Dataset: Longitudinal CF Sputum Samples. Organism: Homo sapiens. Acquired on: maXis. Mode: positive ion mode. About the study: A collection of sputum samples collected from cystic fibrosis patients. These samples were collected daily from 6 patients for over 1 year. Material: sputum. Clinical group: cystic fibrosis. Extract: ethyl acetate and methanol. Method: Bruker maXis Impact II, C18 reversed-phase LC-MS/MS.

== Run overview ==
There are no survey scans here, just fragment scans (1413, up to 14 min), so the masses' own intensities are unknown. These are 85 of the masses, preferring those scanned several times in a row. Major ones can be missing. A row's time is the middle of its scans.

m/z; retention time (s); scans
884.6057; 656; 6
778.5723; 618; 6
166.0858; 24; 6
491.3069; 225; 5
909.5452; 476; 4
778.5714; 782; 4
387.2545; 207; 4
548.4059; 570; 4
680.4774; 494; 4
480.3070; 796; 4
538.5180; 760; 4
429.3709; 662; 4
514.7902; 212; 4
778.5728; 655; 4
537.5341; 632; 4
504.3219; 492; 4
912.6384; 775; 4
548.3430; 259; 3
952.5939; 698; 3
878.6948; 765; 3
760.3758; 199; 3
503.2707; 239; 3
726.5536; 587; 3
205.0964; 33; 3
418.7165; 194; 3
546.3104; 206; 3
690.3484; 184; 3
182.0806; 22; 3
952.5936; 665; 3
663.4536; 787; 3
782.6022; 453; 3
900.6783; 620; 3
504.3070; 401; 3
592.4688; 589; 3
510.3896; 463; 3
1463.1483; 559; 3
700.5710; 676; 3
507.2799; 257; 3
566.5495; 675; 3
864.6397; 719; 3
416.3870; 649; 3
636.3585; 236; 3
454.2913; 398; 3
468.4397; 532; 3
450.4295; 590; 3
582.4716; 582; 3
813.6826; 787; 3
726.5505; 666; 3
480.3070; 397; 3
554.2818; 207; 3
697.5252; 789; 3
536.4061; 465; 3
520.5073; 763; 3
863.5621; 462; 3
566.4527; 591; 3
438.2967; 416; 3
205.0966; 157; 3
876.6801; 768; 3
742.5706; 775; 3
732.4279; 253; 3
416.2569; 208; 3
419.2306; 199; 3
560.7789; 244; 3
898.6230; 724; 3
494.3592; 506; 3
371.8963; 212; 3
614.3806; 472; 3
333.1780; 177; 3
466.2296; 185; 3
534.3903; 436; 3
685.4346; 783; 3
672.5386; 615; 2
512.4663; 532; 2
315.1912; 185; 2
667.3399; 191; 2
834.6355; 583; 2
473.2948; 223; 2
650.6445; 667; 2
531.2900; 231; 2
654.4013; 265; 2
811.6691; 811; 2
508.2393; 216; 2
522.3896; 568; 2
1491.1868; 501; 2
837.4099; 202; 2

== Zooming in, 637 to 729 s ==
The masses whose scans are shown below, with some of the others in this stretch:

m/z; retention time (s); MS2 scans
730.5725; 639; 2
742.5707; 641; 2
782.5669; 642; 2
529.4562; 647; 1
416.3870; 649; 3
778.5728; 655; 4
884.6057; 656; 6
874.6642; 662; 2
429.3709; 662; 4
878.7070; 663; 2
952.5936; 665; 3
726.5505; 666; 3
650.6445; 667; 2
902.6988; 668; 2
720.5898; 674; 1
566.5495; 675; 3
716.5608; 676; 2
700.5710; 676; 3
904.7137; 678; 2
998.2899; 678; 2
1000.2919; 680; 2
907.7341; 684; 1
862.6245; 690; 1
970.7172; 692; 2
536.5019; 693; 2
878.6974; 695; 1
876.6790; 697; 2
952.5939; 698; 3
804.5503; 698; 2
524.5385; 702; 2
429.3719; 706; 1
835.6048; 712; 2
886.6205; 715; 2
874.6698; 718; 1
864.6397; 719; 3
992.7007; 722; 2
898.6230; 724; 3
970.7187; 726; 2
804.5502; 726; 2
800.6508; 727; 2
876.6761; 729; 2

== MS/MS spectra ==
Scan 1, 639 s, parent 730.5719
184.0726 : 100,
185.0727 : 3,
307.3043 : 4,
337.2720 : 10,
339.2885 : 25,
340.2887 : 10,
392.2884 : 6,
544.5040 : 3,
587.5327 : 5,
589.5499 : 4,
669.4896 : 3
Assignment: Composition C41H81NO7P+; not identified further. Estimated probability 1.00. Likely class: Glycerophospholipids.

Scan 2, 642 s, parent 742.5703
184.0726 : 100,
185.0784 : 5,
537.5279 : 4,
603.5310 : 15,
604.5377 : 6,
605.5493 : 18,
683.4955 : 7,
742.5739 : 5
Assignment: Likely formula C42H80NO7P ([M+H]+, ion C42H81NO7P+). Estimated probability 0.92. Likely class: Glycerophospholipids.

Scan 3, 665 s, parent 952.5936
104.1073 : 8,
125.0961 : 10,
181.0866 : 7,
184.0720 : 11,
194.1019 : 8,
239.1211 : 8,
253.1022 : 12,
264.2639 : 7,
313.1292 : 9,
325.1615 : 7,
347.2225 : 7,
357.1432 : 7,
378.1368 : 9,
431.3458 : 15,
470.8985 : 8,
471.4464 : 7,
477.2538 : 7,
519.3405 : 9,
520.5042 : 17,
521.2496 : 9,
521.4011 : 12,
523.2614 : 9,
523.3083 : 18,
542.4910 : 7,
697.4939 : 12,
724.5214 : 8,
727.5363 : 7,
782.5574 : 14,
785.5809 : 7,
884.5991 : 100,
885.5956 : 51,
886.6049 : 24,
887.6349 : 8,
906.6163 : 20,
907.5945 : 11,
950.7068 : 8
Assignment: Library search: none. No confident formula. Fragments with one fitting formula: 125.0961 C8H13O+, 104.1073 C5H14NO+.

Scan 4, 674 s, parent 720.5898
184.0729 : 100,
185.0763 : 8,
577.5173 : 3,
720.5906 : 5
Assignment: ether phosphatidylcholine; PC O-32:0; C40H82NO7P; [M+H]+.

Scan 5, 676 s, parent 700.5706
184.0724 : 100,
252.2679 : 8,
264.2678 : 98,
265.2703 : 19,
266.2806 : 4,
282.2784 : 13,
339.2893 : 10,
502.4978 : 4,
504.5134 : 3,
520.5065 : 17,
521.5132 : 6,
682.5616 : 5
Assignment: The fragments point to hexosylceramide: HexCer 18:1;O2/16:0, C40H77NO8, [M+H]+. Double-bond positions are not determined.

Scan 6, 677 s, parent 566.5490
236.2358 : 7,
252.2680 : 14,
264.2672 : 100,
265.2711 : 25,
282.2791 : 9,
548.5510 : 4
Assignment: Lipid: Cer 18:1;O2/18:0 (C36H71NO3, [M+H]+).

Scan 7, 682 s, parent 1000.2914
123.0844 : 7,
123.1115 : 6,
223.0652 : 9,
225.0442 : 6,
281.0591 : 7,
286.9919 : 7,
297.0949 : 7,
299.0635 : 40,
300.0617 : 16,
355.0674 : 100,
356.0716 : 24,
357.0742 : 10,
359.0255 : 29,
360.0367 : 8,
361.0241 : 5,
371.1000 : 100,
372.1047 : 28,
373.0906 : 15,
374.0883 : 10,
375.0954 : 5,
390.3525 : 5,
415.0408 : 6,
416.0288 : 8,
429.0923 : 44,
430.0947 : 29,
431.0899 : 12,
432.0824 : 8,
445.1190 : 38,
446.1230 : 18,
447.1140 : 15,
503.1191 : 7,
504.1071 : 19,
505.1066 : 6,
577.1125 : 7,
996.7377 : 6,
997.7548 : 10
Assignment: Reads as siloxane background ion. Estimated probability 0.95.

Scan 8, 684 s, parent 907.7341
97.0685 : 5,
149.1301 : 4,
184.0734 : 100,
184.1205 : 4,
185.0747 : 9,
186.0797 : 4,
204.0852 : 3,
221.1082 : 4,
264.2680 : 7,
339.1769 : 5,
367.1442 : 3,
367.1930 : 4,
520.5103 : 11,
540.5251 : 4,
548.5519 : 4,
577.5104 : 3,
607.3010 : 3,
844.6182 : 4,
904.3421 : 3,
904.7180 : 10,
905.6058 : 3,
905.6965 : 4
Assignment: Probably PC O-46:5, C54H100NO7P, as [M+H]+. The selected precursor is its M+1 isotope peak. Estimated probability 0.77.

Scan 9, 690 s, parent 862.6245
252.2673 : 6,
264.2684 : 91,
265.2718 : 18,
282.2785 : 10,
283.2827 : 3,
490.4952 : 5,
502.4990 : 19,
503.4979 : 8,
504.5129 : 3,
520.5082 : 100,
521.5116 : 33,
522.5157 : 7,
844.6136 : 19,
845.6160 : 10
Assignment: C46H87NO13, seen as [M+H]+: Hex2Cer 18:1;O2/16:0. Class: dihexosylceramide.

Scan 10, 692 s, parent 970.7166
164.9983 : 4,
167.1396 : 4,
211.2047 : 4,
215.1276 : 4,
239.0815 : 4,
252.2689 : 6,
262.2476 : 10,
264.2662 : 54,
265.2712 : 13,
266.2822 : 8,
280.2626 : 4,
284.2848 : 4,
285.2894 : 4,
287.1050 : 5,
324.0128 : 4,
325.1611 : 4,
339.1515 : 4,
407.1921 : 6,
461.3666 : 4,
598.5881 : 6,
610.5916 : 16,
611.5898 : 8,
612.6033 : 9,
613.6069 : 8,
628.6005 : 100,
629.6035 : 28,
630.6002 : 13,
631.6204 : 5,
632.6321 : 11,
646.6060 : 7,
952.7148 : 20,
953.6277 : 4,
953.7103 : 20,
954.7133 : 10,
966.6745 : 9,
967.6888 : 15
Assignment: Likely formula C54H99NO13 ([M+H]+, ion C54H100NO13+). Estimated probability 0.93. Likely class: Sphingolipids.

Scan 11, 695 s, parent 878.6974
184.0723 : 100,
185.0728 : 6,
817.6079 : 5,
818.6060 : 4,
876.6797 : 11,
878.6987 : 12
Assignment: Level 3: PC O-44:5 | C52H96NO7P | [M+H]+. Only the total of carbons and double bonds is known.

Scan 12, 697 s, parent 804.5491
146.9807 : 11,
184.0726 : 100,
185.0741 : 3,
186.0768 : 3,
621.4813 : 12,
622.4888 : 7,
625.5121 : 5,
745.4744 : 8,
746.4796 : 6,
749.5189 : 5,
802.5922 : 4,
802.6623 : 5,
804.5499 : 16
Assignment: [M+H]+ of PC 38:7, C46H78NO8P. Estimated probability 0.91.

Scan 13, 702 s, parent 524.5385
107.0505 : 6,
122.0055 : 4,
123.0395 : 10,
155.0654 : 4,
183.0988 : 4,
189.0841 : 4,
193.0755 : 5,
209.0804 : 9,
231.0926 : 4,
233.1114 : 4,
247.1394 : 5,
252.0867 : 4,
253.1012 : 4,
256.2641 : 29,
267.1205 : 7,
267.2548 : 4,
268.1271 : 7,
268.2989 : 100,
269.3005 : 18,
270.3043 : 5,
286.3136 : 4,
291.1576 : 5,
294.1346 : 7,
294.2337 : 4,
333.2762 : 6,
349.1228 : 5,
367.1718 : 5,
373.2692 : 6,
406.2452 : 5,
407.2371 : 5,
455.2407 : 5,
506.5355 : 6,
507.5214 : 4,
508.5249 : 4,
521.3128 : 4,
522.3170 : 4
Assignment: Composition C34H70NO2+; not identified further. Estimated probability 0.95.

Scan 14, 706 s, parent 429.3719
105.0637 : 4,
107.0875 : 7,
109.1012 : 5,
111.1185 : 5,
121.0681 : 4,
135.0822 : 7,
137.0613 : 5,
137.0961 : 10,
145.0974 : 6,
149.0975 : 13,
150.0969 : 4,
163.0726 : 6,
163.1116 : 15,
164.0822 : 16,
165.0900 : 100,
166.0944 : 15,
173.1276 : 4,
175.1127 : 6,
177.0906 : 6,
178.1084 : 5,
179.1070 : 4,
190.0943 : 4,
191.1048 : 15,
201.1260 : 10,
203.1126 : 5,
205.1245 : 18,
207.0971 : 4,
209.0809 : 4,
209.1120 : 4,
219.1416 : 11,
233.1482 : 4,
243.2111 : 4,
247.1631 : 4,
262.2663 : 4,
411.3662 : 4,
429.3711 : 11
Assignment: Composition C29H49O2+; not identified further. Estimated probability 0.99.

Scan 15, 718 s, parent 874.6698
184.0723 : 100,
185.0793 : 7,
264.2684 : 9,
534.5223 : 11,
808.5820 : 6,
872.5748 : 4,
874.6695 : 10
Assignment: [M+H]+ of PC O-44:7, C52H92NO7P (rule-based lipid annotation).

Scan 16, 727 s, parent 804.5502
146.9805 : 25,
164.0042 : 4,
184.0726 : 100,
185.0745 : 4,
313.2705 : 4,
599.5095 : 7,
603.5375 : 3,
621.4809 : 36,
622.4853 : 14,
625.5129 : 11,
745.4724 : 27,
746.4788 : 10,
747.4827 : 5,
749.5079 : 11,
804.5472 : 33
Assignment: Composition C44H80NNaO8P+; not identified further. Estimated probability 0.98. Likely class: Glycerophospholipids.

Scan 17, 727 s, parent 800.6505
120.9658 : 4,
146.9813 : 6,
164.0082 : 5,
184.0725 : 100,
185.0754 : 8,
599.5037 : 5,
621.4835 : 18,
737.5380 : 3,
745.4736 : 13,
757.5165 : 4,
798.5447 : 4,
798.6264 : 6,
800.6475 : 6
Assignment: Likely formula C46H90NO7P ([M+H]+, ion C46H91NO7P+). Estimated probability 0.93.

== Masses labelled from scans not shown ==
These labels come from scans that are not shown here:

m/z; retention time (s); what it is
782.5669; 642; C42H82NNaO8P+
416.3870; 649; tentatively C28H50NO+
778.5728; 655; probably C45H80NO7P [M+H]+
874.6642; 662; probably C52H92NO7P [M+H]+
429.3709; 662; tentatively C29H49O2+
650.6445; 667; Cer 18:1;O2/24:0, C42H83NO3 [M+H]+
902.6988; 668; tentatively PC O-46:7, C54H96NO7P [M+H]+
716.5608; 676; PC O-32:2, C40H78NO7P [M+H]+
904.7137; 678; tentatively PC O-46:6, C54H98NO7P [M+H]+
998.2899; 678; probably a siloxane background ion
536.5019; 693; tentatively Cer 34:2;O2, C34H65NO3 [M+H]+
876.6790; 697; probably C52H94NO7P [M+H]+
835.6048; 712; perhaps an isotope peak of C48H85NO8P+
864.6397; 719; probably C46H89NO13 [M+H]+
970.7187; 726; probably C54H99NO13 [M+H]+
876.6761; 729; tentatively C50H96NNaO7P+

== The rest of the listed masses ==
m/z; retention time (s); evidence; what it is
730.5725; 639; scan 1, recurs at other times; C41H81NO7P+ (perhaps background, or a peak's tail)
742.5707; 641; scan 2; probably C42H80NO7P [M+H]+
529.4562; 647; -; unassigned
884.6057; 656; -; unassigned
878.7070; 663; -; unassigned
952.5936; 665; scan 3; unassigned
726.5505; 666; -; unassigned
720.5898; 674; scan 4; PC O-32:0, C40H82NO7P [M+H]+
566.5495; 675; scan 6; Cer 18:1;O2/18:0, C36H71NO3 [M+H]+
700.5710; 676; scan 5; HexCer 18:1;O2/16:0, C40H77NO8 [M+H]+
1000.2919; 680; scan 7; probably a siloxane background ion
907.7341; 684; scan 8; perhaps an isotope peak of C54H101NO7P+
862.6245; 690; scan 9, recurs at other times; putatively Hex2Cer 18:1;O2/16:0, C46H87NO13 [M+H]+ (perhaps background, or a peak's tail)
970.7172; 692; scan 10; probably C54H99NO13 [M+H]+
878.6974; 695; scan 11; PC O-44:5, C52H96NO7P [M+H]+
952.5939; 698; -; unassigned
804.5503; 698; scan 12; PC 38:7, C46H78NO8P [M+H]+
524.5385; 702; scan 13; C34H70NO2+
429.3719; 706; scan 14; C29H49O2+
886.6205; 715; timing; probably [M+Na]+ of the molecule that gives 864.6397 (C46H89NO13)
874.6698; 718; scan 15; PC O-44:7, C52H92NO7P [M+H]+
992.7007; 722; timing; probably [M+Na]+ of the molecule that gives 970.7187 (C54H99NO13)
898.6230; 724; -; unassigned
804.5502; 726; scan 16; C44H80NNaO8P+
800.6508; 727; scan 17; probably C46H90NO7P [M+H]+

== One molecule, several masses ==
- At 719 s, 2 masses probably come from one molecule, C46H89NO13: 864.6397 [M+H]+ and 886.6205 [M+Na]+.
- At 726 s, 2 masses probably come from one molecule, C54H99NO13: 970.7187 [M+H]+ and 992.7007 [M+Na]+.